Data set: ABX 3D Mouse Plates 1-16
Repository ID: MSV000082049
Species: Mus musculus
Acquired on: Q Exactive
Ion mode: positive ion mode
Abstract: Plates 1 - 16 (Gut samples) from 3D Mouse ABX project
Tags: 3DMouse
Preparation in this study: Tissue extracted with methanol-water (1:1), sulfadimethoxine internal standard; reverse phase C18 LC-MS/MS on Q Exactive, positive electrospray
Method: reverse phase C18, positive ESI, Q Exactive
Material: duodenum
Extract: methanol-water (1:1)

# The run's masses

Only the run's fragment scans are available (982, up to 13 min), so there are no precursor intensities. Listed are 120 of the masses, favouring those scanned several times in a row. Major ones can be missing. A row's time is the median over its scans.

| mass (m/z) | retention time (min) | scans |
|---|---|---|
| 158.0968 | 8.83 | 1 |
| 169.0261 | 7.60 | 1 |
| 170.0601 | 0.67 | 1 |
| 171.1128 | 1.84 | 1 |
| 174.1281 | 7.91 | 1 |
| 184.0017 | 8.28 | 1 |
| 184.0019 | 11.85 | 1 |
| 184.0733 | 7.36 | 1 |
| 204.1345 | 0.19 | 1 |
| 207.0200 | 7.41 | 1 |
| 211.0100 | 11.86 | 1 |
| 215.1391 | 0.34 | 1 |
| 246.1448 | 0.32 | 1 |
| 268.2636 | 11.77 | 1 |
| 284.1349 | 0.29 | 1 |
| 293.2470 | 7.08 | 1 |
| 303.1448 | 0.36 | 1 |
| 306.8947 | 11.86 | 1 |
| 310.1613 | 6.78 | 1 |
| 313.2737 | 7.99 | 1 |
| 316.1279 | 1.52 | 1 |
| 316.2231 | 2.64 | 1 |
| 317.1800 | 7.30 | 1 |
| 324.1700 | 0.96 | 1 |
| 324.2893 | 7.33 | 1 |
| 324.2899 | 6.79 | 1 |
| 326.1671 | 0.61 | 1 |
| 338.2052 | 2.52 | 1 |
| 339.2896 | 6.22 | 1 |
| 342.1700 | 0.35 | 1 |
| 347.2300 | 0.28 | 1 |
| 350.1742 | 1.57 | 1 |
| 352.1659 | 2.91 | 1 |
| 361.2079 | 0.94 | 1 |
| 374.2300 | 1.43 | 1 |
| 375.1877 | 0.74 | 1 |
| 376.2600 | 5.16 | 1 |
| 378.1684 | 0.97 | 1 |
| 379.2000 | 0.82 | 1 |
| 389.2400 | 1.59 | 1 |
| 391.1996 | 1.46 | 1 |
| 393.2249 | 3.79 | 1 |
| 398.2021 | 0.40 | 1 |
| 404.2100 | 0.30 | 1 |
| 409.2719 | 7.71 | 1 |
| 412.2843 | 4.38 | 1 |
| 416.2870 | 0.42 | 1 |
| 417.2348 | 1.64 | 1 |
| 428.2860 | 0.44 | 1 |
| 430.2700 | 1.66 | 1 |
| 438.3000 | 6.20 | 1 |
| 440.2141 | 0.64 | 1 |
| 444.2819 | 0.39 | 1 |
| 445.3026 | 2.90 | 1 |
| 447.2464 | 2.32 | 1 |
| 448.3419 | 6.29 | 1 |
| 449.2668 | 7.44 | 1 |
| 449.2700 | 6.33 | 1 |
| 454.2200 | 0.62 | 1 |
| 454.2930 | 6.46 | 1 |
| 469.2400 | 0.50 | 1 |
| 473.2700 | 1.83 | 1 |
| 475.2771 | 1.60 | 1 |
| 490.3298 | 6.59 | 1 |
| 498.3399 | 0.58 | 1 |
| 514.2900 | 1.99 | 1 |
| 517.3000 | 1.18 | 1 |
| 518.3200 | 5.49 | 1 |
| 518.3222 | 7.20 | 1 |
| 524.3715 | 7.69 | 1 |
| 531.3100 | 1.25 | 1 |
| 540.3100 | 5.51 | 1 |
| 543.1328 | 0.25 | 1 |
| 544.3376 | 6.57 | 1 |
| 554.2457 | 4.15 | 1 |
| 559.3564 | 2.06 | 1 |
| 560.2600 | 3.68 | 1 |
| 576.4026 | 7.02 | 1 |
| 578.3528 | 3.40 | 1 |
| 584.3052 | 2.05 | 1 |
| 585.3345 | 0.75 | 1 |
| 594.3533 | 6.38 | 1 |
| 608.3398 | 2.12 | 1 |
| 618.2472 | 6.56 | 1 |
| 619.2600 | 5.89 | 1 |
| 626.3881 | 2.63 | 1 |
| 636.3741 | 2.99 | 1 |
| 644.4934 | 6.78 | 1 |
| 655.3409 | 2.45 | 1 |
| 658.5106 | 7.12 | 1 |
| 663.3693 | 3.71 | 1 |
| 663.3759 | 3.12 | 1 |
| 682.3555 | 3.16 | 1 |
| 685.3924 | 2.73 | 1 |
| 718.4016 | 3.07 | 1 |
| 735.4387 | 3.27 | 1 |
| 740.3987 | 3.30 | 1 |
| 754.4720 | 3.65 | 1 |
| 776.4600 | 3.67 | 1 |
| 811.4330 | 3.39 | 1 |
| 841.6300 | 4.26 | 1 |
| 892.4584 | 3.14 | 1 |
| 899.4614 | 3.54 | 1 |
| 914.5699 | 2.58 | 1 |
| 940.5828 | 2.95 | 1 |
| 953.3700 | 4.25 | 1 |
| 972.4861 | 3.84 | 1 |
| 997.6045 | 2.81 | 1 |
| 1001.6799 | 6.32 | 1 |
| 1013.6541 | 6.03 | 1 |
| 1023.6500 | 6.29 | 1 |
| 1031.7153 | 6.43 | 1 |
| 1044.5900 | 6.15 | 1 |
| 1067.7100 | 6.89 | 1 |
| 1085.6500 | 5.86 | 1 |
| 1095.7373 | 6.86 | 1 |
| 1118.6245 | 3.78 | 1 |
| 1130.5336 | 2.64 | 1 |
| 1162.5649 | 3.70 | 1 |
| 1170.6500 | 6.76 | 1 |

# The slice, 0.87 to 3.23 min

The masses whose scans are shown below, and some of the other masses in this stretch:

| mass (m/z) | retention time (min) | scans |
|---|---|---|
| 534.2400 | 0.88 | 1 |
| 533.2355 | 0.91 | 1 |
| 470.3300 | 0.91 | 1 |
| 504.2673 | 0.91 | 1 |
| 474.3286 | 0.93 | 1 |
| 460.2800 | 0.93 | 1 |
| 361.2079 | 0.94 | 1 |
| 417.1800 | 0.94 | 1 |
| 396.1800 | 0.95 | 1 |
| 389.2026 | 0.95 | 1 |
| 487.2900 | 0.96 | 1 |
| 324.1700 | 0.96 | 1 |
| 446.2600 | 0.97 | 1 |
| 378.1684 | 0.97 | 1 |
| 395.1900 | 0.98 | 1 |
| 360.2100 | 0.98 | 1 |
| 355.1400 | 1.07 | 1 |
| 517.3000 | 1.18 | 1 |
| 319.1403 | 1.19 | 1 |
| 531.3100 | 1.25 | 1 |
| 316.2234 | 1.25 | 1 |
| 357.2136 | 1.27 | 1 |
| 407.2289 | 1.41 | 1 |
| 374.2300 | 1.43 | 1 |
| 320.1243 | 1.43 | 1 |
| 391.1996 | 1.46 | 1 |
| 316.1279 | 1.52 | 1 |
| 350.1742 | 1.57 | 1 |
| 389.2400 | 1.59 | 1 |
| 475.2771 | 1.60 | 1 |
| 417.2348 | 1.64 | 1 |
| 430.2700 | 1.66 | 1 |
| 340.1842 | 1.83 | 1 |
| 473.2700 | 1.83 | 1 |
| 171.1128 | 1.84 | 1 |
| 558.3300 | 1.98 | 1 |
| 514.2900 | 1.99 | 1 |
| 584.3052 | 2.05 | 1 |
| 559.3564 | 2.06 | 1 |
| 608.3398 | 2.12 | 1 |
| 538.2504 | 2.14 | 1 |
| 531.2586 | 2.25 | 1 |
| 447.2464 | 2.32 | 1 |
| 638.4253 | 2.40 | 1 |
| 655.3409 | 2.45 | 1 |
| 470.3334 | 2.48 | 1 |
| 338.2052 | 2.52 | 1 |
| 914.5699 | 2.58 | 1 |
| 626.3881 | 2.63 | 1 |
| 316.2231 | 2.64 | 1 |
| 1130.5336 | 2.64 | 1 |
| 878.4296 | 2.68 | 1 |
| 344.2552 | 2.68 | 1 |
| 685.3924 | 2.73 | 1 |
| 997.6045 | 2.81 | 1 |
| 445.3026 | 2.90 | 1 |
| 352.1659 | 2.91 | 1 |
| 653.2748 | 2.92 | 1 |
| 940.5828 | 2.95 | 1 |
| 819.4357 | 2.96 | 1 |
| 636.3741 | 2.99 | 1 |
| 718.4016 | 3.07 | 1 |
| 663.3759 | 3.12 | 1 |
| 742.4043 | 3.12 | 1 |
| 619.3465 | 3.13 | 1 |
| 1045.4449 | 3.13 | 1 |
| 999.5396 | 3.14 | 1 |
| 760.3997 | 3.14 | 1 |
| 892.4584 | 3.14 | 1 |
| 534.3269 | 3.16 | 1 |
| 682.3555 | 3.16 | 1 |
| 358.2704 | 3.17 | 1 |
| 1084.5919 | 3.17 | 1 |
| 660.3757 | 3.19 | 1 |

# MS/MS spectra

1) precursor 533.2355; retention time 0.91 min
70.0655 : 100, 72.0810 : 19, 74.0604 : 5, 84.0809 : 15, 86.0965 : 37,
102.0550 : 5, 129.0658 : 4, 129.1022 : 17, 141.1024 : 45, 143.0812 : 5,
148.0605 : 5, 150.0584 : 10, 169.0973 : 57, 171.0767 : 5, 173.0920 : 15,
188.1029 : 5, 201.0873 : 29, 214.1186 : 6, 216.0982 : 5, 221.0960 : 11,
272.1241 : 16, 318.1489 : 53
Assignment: Ion C21H37N6O8S+, likely [M+H]+ of C21H36N6O8S; structure open. Estimated probability 0.75.
Fragment ions: 70.0655 C4H8N+; 72.0810 C4H10N+; 74.0604 C3H8NO+; 84.0809 C5H10N+; 86.0965 C5H12N+; 102.0550 C4H8NO2+; 129.0658 C5H9N2O2+; 141.1024 C7H13N2O+; 143.0812 C6H11N2O2+; 148.0605 C5H10NO4+; 150.0584 C5H12NO2S+; 169.0973 C8H13N2O2+; 171.0767 C7H11N2O3+; 173.0920 C7H13N2O3+; 188.1029 C7H14N3O3+; 201.0873 C8H13N2O4+; 214.1186 C9H16N3O3+; 216.0982 C8H14N3O4+; 272.1241 C11H18N3O5+; 318.1489 C13H24N3O4S+
Structure candidates for C21H36N6O8S [M+H]+, most likely first: 11% CSCCC(NC(=O)C(C)NC(=O)C1CCCN1C(=O)C(NC(=O)C(N)CC(N)=O)C(C)O)C(=O)O (in silico); 89% not listed

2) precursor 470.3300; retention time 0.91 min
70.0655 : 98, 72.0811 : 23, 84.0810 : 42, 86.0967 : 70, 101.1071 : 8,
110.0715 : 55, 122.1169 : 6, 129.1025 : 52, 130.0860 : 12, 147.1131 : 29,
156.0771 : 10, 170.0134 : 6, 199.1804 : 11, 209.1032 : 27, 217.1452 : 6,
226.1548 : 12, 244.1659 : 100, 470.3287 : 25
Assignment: By mass alone: 156.0771 C6H10N3O2+, 147.1131 C6H15N2O2+, 110.0715 C5H8N3+, 101.1071 C5H13N2+, 86.0967 C5H12N+, 84.0810 C5H10N+, 72.0811 C4H10N+, 70.0655 C4H8N+. No formula scored well. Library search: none.

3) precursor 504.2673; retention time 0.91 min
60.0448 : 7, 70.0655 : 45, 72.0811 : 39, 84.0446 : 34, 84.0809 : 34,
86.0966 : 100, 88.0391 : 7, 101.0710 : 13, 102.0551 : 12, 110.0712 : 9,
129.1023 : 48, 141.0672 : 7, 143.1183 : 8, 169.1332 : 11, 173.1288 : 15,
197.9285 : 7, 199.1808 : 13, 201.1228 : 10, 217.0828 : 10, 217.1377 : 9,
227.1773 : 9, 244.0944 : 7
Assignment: Tentative composition C21H38N5O9+. Another ion of the same compound would help confirm this. Estimated probability 0.62.
Fragment ions: 60.0448 C2H6NO+; 70.0655 C4H8N+; 72.0811 C4H10N+; 84.0446 C4H6NO+; 84.0809 C5H10N+; 86.0966 C5H12N+; 88.0391 C3H6NO2+; 101.0710 C4H9N2O+; 102.0551 C4H8NO2+; 110.0712 C5H8N3+; 143.1183 C7H15N2O+; 169.1332 C9H17N2O+; 173.1288 C8H17N2O2+; 199.1808 C11H23N2O+; 201.1228 C9H17N2O3+; 217.0828 C8H13N2O5+

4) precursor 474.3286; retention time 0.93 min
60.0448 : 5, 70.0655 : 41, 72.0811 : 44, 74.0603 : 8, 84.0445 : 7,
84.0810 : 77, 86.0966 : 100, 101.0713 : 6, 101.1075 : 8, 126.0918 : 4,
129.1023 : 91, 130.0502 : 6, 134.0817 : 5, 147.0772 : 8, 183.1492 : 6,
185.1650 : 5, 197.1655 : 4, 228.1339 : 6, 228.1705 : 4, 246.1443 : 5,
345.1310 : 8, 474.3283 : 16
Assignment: Tentative composition C22H44N5O6+. Estimated probability 0.58.
Fragment ions: 60.0448 C2H6NO+; 70.0655 C4H8N+; 72.0811 C4H10N+; 74.0603 C3H8NO+; 84.0445 C4H6NO+; 84.0810 C5H10N+; 86.0966 C5H12N+; 101.0713 C4H9N2O+; 101.1075 C5H13N2+; 126.0918 C7H12NO+; 130.0502 C5H8NO3+; 134.0817 C5H12NO3+; 147.0772 C5H11N2O3+; 183.1492 C10H19N2O+; 185.1650 C10H21N2O+; 197.1655 C11H21N2O+; 228.1339 C10H18N3O3+; 228.1705 C11H22N3O2+; 246.1443 C10H20N3O4+; 474.3283 precursor

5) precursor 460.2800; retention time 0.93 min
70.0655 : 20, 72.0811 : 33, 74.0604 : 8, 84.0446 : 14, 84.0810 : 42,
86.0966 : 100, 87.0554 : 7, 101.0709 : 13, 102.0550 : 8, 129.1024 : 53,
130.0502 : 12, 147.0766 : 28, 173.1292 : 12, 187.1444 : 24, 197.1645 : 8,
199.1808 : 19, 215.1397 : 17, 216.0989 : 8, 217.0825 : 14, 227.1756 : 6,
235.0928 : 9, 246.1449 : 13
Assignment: Tentative composition C21H44NNaO6P+. This spectrum alone may not be enough to confirm it. Estimated probability 0.57.
Fragment ions: 70.0655 C4H8N+; 72.0811 C4H10N+; 74.0604 C3H8NO+; 84.0446 C4H6NO+; 84.0810 C5H10N+; 86.0966 C5H12N+; 102.0550 C4H8NO2+; 130.0502 C5H8NO3+

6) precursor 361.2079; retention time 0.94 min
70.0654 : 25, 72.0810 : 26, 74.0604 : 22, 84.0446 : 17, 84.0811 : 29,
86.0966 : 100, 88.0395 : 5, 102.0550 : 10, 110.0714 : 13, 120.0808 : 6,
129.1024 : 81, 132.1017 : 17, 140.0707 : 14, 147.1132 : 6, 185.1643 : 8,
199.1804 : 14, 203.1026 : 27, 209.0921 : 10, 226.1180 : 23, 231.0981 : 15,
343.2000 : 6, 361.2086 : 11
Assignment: Tentative composition C15H29N4O6+. Estimated probability 0.56.
Fragment ions: 70.0654 C4H8N+; 72.0810 C4H10N+; 74.0604 C3H8NO+; 84.0446 C4H6NO+; 84.0811 C5H10N+; 86.0966 C5H12N+; 88.0395 C3H6NO2+; 102.0550 C4H8NO2+; 110.0714 C5H8N3+; 120.0808 C8H10N+; 132.1017 C6H14NO2+; 140.0707 C7H10NO2+; 147.1132 C6H15N2O2+; 185.1643 C10H21N2O+; 199.1804 C11H23N2O+; 203.1026 C8H15N2O4+; 226.1180 C10H16N3O3+; 231.0981 C9H15N2O5+; 361.2086 precursor

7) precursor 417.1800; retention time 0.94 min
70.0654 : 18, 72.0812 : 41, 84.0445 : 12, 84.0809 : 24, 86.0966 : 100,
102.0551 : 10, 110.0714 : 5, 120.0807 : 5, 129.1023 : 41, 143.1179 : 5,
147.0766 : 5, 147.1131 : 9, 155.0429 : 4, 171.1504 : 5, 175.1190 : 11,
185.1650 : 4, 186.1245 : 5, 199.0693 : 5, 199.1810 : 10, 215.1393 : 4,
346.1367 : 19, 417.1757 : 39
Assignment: Tentative composition C17H29N4O6S+. Another ion of the same compound would help confirm this. Estimated probability 0.59.
Fragment ions: 70.0654 C4H8N+; 72.0812 C4H10N+; 84.0445 C4H6NO+; 84.0809 C5H10N+; 86.0966 C5H12N+; 102.0551 C4H8NO2+; 110.0714 C5H8N3+; 120.0807 C8H10N+; 143.1179 C7H15N2O+; 147.0766 C5H11N2O3+; 147.1131 C6H15N2O2+; 175.1190 C6H15N4O2+; 185.1650 C10H21N2O+; 186.1245 C8H16N3O2+; 199.1810 C11H23N2O+; 417.1757 precursor

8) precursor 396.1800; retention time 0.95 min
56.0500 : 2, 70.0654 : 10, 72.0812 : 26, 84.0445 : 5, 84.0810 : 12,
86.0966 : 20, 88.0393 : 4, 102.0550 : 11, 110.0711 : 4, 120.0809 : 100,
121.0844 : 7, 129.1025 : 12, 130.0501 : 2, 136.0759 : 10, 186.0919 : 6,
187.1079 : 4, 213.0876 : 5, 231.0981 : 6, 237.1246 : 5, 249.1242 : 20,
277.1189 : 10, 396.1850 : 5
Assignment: Tentative composition C15H30N3O7S+. Another ion of the same compound would help confirm this. Estimated probability 0.90.
Fragment ions: 70.0654 C4H8N+; 72.0812 C4H10N+; 84.0445 C4H6NO+; 84.0810 C5H10N+; 86.0966 C5H12N+; 88.0393 C3H6NO2+; 102.0550 C4H8NO2+; 120.0809 C8H10N+; 136.0759 C8H10NO+; 186.0919 C12H12NO+; 187.1079 C8H15N2O3+; 213.0876 C9H13N2O4+; 231.0981 C9H15N2O5+; 237.1246 C12H17N2O3+; 249.1242 C13H17N2O3+; 277.1189 C14H17N2O4+; 396.1850 precursor

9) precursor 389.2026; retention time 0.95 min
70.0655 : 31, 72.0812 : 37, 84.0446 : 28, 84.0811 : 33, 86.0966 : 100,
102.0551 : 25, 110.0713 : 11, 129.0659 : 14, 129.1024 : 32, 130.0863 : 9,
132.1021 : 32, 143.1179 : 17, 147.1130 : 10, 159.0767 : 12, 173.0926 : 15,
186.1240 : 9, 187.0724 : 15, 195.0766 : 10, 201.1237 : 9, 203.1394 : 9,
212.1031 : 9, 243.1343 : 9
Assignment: Ion C16H29N4O7+, likely [M+H]+ of C16H28N4O7; structure open. This scan alone may not settle the call. Estimated probability 0.85.
Fragment ions: 70.0655 C4H8N+; 72.0812 C4H10N+; 84.0446 C4H6NO+; 84.0811 C5H10N+; 86.0966 C5H12N+; 102.0551 C4H8NO2+; 110.0713 C5H8N3+; 129.0659 C5H9N2O2+; 130.0863 C6H12NO2+; 132.1021 C6H14NO2+; 143.1179 C7H15N2O+; 147.1130 C6H15N2O2+; 159.0767 C6H11N2O3+; 173.0926 C7H13N2O3+; 186.1240 C8H16N3O2+; 187.0724 C7H11N2O4+; 195.0766 C9H11N2O3+; 201.1237 C9H17N2O3+; 203.1394 C9H19N2O3+; 212.1031 C9H14N3O3+; 243.1343 C11H19N2O4+

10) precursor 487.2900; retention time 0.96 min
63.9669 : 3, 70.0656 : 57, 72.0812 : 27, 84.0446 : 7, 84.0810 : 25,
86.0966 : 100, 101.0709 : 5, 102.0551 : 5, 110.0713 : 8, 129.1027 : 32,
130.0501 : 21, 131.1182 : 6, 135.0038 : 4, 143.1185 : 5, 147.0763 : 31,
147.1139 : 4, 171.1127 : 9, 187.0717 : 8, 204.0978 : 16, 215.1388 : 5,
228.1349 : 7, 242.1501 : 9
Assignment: By mass alone: 147.0763 C5H11N2O3+, 143.1185 C7H15N2O+, 131.1182 C6H15N2O+, 130.0501 C5H8NO3+, 110.0713 C5H8N3+, 101.0709 C4H9N2O+, 86.0966 C5H12N+, 84.0810 C5H10N+, 84.0446 C4H6NO+, 72.0812 C4H10N+, 70.0656 C4H8N+. No formula scored well. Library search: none.

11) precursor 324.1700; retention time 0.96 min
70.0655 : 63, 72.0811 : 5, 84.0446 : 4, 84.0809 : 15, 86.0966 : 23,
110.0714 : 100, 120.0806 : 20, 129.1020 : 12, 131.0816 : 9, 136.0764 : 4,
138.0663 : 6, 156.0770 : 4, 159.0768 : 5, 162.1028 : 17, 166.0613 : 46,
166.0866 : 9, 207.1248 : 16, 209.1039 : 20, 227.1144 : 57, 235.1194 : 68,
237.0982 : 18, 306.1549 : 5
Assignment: By mass alone: 162.1028 C9H12N3+, 138.0663 C6H8N3O+, 131.0816 C5H11N2O2+, 120.0806 C8H10N+, 110.0714 C5H8N3+, 86.0966 C5H12N+, 84.0809 C5H10N+, 72.0811 C4H10N+, 70.0655 C4H8N+. No formula scored well. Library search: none.

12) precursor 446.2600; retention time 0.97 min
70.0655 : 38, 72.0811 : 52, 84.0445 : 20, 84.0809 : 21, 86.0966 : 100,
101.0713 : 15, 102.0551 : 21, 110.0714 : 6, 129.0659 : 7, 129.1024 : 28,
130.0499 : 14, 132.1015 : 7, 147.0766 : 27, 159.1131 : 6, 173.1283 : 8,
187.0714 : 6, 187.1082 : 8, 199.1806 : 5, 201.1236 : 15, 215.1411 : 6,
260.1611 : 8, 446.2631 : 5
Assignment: Ion C19H36N5O7+, likely [M+H]+ of C19H35N5O7; structure open. This scan alone may not settle the call. Estimated probability 0.86.
Fragment ions: 70.0655 C4H8N+; 72.0811 C4H10N+; 84.0445 C4H6NO+; 84.0809 C5H10N+; 86.0966 C5H12N+; 101.0713 C4H9N2O+; 102.0551 C4H8NO2+; 110.0714 C5H8N3+; 129.0659 C5H9N2O2+; 130.0499 C5H8NO3+; 132.1015 C6H14NO2+; 147.0766 C5H11N2O3+; 159.1131 C7H15N2O2+; 173.1283 C8H17N2O2+; 187.0714 C7H11N2O4+; 187.1082 C8H15N2O3+; 199.1806 C11H23N2O+; 201.1236 C9H17N2O3+; 260.1611 C11H22N3O4+; 446.2631 precursor
Structure candidates for C19H35N5O7 [M+H]+, most likely first: 8% CC(C)CC(NC(=O)C(CO)NC(=O)C(CCC(N)=O)NC(=O)C(N)C(C)C)C(=O)O (in silico); 4% CCC(C)C(NC(=O)C(CO)NC(=O)C(CCC(N)=O)NC(=O)C(N)C(C)C)C(=O)O (in silico); 88% not listed

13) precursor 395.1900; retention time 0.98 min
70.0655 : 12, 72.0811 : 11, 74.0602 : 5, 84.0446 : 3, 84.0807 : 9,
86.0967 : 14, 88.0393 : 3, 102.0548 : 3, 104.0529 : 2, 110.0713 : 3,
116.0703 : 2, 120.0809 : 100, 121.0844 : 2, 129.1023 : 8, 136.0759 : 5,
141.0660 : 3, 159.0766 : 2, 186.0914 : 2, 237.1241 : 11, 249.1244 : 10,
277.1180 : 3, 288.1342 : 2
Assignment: Tentative composition C16H28N4NaO6+. Another ion of the same compound would help confirm this. Estimated probability 0.50.
Fragment ions: 70.0655 C4H8N+; 72.0811 C4H10N+; 74.0602 C3H8NO+; 84.0807 C5H10N+; 86.0967 C5H12N+; 120.0809 C8H10N+; 136.0759 C8H10NO+; 237.1241 C12H17N2O3+; 249.1244 C13H17N2O3+

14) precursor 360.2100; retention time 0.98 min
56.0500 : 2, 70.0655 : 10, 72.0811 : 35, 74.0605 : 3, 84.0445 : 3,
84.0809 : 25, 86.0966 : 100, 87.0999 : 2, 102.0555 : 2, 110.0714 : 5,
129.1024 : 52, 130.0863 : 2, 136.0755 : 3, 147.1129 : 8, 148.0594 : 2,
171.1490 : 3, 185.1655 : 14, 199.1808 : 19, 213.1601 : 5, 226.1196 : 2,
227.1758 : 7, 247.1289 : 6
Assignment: By mass alone: 147.1129 C6H15N2O2+, 86.0966 C5H12N+, 84.0809 C5H10N+, 72.0811 C4H10N+, 70.0655 C4H8N+. Formula candidates: C20H30N3OS+ 0.15. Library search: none.

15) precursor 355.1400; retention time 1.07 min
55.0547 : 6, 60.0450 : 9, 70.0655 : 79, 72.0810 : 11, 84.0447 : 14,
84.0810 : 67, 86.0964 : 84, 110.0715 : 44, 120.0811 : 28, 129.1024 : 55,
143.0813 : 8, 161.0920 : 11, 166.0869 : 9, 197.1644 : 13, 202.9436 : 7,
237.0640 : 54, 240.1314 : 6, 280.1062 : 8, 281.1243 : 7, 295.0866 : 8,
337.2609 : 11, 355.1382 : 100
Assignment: By mass alone: 166.0869 C9H12NO2+, 161.0920 C6H13N2O3+, 143.0813 C6H11N2O2+, 120.0811 C8H10N+, 110.0715 C5H8N3+, 86.0964 C5H12N+, 84.0810 C5H10N+, 84.0447 C4H6NO+, 72.0810 C4H10N+, 70.0655 C4H8N+, 60.0450 C2H6NO+, 55.0547 C4H7+. Formula candidates: C18H19N4O4+ 0.21. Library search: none.

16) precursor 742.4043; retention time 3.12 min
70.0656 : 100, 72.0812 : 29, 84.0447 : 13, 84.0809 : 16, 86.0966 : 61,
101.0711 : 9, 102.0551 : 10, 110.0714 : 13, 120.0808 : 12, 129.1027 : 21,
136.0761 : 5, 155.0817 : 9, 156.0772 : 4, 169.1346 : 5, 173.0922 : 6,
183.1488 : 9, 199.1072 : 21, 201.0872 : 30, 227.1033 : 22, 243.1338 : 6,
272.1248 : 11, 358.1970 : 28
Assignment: By mass alone: 173.0922 C7H13N2O3+, 155.0817 C7H11N2O2+, 120.0808 C8H10N+, 110.0714 C5H8N3+, 102.0551 C4H8NO2+, 101.0711 C4H9N2O+, 86.0966 C5H12N+, 84.0809 C5H10N+, 84.0447 C4H6NO+, 72.0812 C4H10N+, 70.0656 C4H8N+. No formula scored well. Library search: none.

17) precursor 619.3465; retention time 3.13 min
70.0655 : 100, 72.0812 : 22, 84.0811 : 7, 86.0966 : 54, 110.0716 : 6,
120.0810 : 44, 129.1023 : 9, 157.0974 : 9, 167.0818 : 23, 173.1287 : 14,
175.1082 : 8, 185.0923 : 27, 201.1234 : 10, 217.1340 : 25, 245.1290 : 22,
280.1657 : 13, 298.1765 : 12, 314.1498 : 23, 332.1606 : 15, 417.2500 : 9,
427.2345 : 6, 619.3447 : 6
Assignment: Ion C30H47N6O8+, likely [M+H]+ of C30H46N6O8; structure open. Estimated probability 0.75.
Fragment ions: 70.0655 C4H8N+; 72.0812 C4H10N+; 84.0811 C5H10N+; 86.0966 C5H12N+; 110.0716 C5H8N3+; 120.0810 C8H10N+; 157.0974 C7H13N2O2+; 167.0818 C8H11N2O2+; 173.1287 C8H17N2O2+; 175.1082 C7H15N2O3+; 185.0923 C8H13N2O3+; 201.1234 C9H17N2O3+; 217.1340 C13H17N2O+; 245.1290 C14H17N2O2+; 280.1657 C14H22N3O3+; 298.1765 C14H24N3O4+; 314.1498 C17H20N3O3+; 332.1606 C17H22N3O4+; 619.3447 precursor
Structure candidates for C30H46N6O8 [M+H]+, most likely first: 10% CC(C)CC(NC(=O)C(CO)NC(=O)C1CCCN1C(=O)C(N)Cc1ccccc1)C(=O)NC(C(=O)NCC(=O)O)C(C)C (in silico); 3% CCC(C)C(NC(=O)C(CO)NC(=O)C1CCCN1C(=O)C(N)Cc1ccccc1)C(=O)NC(C(=O)NCC(=O)O)C(C)C (in silico); 87% not listed

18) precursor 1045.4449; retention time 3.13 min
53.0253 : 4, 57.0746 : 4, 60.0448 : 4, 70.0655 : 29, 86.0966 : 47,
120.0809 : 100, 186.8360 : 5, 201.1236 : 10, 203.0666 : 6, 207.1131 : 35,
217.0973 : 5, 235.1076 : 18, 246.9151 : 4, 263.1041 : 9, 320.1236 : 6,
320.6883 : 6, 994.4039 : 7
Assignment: Tentative composition C46H65N10O18+. Estimated probability 0.63.
Fragment ions: 60.0448 C2H6NO+; 70.0655 C4H8N+; 86.0966 C5H12N+; 120.0809 C8H10N+; 201.1236 C9H17N2O3+; 203.0666 C7H11N2O5+; 207.1131 C11H15N2O2+; 217.0973 C12H13N2O2+; 235.1076 C12H15N2O3+; 263.1041 C14H11N6+; 320.1236 C15H18N3O5+

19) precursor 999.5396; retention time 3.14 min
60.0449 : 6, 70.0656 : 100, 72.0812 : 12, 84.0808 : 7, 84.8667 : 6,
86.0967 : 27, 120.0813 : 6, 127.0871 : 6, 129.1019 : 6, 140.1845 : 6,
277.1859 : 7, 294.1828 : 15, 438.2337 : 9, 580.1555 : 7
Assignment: Tentative composition C54H75N6O12+. Another ion of the same compound would help confirm this. Estimated probability 0.52.
Fragment ions: 60.0449 C2H6NO+; 70.0656 C4H8N+; 72.0812 C4H10N+; 84.0808 C5H10N+; 86.0967 C5H12N+; 120.0813 C8H10N+; 127.0871 C6H11N2O+; 294.1828 C17H26O4+•

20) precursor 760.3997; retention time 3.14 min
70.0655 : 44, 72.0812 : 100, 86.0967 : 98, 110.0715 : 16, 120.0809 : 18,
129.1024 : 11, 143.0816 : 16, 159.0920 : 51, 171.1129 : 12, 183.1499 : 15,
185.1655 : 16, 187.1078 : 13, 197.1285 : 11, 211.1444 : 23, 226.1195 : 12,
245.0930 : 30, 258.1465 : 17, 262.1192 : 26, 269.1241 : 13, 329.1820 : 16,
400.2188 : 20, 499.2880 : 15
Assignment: Ion C35H54N9O10+, likely [M+H]+ of C35H53N9O10; structure open. Estimated probability 0.77.
Fragment ions: 70.0655 C4H8N+; 72.0812 C4H10N+; 86.0967 C5H12N+; 110.0715 C5H8N3+; 120.0809 C8H10N+; 143.0816 C6H11N2O2+; 159.0920 C10H11N2+; 171.1129 C8H15N2O2+; 183.1499 C10H19N2O+; 185.1655 C10H21N2O+; 187.1078 C8H15N2O3+; 197.1285 C10H17N2O2+; 211.1444 C11H19N2O2+; 226.1195 C10H16N3O3+; 245.0930 C13H13N2O3+; 258.1465 C12H16N7+; 262.1192 C13H16N3O3+; 499.2880 C22H39N6O7+

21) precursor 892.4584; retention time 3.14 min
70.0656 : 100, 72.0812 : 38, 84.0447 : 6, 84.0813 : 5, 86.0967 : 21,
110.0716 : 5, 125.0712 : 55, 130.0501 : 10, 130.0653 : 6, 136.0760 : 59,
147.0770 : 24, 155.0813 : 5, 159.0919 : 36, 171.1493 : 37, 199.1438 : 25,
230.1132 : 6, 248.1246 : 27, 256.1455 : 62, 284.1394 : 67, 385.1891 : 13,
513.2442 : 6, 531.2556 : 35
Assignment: Likely CC(C)C(N)C(=O)NC(C(=O)NC(Cc1ccc(O)cc1)C(=O)N1CCCC1C(=O)NC(Cc1c[nH]c2ccccc12)C(=O)NC(C(=O)NC(CCC(N)=O)C(=O)O)C(C)O)C(C)C or a close isomer (C44H61N9O11, [M+H]+). Estimated probability 0.77.
Fragment ions: 70.0656 C4H8N+; 72.0812 C4H10N+; 84.0447 C4H6NO+; 84.0813 C5H10N+; 86.0967 C5H12N+; 110.0716 C5H8N3+; 125.0712 C6H9N2O+; 130.0501 C5H8NO3+; 130.0653 C9H8N+; 136.0760 C8H10NO+; 147.0770 C5H11N2O3+; 155.0813 C7H11N2O2+; 159.0919 C10H11N2+; 171.1493 C9H19N2O+; 199.1438 C10H19N2O2+; 230.1132 C9H16N3O4+; 256.1455 C15H18N3O+; 284.1394 C16H18N3O2+

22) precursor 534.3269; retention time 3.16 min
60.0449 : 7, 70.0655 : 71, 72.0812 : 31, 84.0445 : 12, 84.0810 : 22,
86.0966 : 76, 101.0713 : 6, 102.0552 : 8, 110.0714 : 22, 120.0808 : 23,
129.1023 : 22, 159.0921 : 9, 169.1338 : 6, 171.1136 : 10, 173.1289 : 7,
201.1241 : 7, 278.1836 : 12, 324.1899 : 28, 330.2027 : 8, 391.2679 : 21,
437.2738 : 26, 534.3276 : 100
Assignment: Ion C25H45N5NaO6+, likely [M+Na]+ of C25H45N5O6; structure open. Another ion of the same compound would help confirm this. Estimated probability 0.80.
Fragment ions: 60.0449 C2H6NO+; 70.0655 C4H8N+; 72.0812 C4H10N+; 84.0445 C4H6NO+; 84.0810 C5H10N+; 86.0966 C5H12N+; 101.0713 C4H9N2O+; 102.0552 C4H8NO2+; 110.0714 C5H8N3+; 120.0808 C8H10N+; 159.0921 C10H11N2+; 169.1338 C9H17N2O+; 173.1289 C8H17N2O2+; 201.1241 C9H17N2O3+; 324.1899 C14H27N3NaO4+; 330.2027 C15H28N3O5+; 391.2679 C19H36N4NaO3+; 437.2738 C20H38N4NaO5+; 534.3276 precursor

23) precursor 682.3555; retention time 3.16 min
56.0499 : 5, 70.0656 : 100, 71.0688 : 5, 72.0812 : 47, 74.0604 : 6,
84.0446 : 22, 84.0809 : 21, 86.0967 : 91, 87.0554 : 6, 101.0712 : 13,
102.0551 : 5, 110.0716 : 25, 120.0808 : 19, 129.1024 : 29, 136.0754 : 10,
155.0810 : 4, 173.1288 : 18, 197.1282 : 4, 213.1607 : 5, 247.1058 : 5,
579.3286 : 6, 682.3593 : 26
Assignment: Tentative composition C32H49N7NaO8+. Another ion of the same compound would help confirm this. Estimated probability 0.66.
Fragment ions: 56.0499 C3H6N+; 70.0656 C4H8N+; 72.0812 C4H10N+; 74.0604 C3H8NO+; 84.0446 C4H6NO+; 84.0809 C5H10N+; 86.0967 C5H12N+; 87.0554 C3H7N2O+; 101.0712 C4H9N2O+; 102.0551 C4H8NO2+; 110.0716 C5H8N3+; 120.0808 C8H10N+; 136.0754 C8H10NO+; 155.0810 C7H11N2O2+; 173.1288 C8H17N2O2+; 197.1282 C10H17N2O2+; 247.1058 C11H16N2NaO3+; 682.3593 precursor

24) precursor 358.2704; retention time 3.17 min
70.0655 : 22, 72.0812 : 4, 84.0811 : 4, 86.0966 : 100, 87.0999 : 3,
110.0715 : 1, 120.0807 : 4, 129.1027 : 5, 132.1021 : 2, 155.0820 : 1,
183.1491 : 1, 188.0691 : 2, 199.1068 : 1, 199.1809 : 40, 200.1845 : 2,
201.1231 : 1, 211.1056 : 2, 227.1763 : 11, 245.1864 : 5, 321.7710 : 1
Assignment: Ion C18H36N3O4+, likely [M+H]+ of C18H35N3O4; structure open. Estimated probability 0.98.
Fragment ions: 70.0655 C4H8N+; 72.0812 C4H10N+; 84.0811 C5H10N+; 86.0966 C5H12N+; 120.0807 C8H10N+; 199.1809 C11H23N2O+; 227.1763 C12H23N2O2+; 245.1864 C12H25N2O3+
Structure candidates for C18H35N3O4 [M+H]+, most likely first: 15% Leu-leu-leu, CC(C)CC(N)C(=O)NC(CC(C)C)C(=O)NC(CC(C)C)C(=O)O; 4% Ile-Ile-Ile, CCC(C)C(N)C(=O)NC(C(=O)NC(C(=O)O)C(C)CC)C(C)CC; 81% not listed

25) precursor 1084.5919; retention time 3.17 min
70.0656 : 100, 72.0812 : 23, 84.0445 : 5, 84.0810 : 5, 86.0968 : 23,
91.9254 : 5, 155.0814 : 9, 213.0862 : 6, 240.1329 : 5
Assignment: By mass alone: 155.0814 C7H11N2O2+, 86.0968 C5H12N+, 84.0445 C4H6NO+, 72.0812 C4H10N+, 70.0656 C4H8N+. No formula scored well. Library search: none.

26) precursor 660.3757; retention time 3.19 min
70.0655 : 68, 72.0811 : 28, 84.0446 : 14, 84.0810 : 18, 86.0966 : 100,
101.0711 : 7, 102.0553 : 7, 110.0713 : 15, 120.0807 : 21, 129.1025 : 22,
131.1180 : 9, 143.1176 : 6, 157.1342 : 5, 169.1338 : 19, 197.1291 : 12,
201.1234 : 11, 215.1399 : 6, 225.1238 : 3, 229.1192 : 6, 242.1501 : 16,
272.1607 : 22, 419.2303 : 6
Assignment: By mass alone: 169.1338 C9H17N2O+, 157.1342 C8H17N2O+, 131.1180 C6H15N2O+, 120.0807 C8H10N+, 110.0713 C5H8N3+, 102.0553 C4H8NO2+, 101.0711 C4H9N2O+, 86.0966 C5H12N+, 84.0810 C5H10N+, 84.0446 C4H6NO+, 72.0811 C4H10N+, 70.0655 C4H8N+. No formula scored well. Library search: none.

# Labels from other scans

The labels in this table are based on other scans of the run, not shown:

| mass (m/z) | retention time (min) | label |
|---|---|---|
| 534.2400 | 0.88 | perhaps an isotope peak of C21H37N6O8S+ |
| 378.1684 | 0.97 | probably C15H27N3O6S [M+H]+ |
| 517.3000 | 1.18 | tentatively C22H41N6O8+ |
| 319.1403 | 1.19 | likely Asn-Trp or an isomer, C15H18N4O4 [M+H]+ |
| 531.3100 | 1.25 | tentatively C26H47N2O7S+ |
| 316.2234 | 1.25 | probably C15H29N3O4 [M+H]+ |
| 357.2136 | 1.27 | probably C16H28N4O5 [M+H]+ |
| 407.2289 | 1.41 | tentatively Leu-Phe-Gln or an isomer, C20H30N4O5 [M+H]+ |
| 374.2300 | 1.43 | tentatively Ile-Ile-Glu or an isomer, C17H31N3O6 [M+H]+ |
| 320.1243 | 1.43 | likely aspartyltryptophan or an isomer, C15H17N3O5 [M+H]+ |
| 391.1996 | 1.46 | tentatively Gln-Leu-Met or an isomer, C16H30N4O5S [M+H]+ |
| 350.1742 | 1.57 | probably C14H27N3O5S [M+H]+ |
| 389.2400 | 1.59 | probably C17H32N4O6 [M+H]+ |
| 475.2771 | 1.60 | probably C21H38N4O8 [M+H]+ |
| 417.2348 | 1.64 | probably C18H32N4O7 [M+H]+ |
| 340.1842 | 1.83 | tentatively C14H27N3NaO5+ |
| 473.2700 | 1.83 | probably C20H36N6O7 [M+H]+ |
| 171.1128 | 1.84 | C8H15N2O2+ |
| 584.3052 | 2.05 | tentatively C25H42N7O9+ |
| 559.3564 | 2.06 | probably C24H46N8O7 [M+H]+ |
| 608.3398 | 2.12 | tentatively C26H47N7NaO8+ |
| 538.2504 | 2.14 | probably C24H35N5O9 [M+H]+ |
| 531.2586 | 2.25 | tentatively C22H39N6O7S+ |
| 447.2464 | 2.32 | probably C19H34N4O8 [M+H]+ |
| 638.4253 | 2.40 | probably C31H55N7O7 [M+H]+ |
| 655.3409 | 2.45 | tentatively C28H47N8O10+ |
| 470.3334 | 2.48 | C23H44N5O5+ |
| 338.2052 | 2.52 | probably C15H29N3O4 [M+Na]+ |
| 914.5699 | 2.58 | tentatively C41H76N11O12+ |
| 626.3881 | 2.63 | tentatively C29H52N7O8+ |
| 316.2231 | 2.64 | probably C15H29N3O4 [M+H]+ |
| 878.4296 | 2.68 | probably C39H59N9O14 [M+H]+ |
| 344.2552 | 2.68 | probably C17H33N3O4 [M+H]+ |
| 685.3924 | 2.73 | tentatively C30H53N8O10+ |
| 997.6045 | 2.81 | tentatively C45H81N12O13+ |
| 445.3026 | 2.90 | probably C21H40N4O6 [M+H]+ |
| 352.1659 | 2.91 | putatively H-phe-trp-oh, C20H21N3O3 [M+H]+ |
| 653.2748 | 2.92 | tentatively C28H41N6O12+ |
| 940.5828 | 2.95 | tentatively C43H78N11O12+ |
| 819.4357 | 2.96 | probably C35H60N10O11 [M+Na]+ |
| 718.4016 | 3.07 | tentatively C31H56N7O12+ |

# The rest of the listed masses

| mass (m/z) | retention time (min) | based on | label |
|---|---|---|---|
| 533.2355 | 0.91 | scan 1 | probably C21H36N6O8S [M+H]+ |
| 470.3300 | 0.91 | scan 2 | unlabelled |
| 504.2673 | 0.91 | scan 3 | tentatively C21H38N5O9+ |
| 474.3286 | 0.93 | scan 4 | tentatively C22H44N5O6+ |
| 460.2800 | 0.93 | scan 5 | tentatively C21H44NNaO6P+ |
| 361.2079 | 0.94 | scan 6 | tentatively C15H29N4O6+ |
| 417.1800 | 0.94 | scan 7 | tentatively C17H29N4O6S+ |
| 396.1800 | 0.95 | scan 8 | tentatively C15H30N3O7S+ |
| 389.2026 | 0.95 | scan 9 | probably C16H28N4O7 [M+H]+ |
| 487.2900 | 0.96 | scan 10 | unlabelled |
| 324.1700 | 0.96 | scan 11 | unlabelled |
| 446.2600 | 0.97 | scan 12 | probably C19H35N5O7 [M+H]+ |
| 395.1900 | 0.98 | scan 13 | tentatively C16H28N4NaO6+ |
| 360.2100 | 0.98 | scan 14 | unlabelled |
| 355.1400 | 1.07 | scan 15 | unlabelled |
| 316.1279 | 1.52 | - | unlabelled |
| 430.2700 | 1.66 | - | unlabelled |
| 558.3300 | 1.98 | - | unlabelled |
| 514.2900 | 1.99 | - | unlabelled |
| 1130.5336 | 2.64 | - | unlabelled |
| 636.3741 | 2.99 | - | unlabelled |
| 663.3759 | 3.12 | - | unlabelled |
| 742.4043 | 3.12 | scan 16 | unlabelled |
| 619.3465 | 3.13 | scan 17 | probably C30H46N6O8 [M+H]+ |
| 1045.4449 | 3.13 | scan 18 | tentatively C46H65N10O18+ |
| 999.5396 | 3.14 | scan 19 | tentatively C54H75N6O12+ |
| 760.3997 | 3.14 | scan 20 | probably C35H53N9O10 [M+H]+ |
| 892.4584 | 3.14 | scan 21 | likely CC(C)C(N)C(=O)NC(C(=O)NC(Cc1ccc(O)cc1)C(=O)N1CCCC1C(=O)NC(Cc1c[nH]c2ccccc12)C(=O)NC(C(=O)NC(CCC(N)=O)C(=O)O)C(C)O)C(C)C or an isomer, C44H61N9O11 [M+H]+ |
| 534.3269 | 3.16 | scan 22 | probably C25H45N5O6 [M+Na]+ |
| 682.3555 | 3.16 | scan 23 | tentatively C32H49N7NaO8+ |
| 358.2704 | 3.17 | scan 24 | probably C18H35N3O4 [M+H]+ |
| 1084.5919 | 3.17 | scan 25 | unlabelled |
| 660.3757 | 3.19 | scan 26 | unlabelled |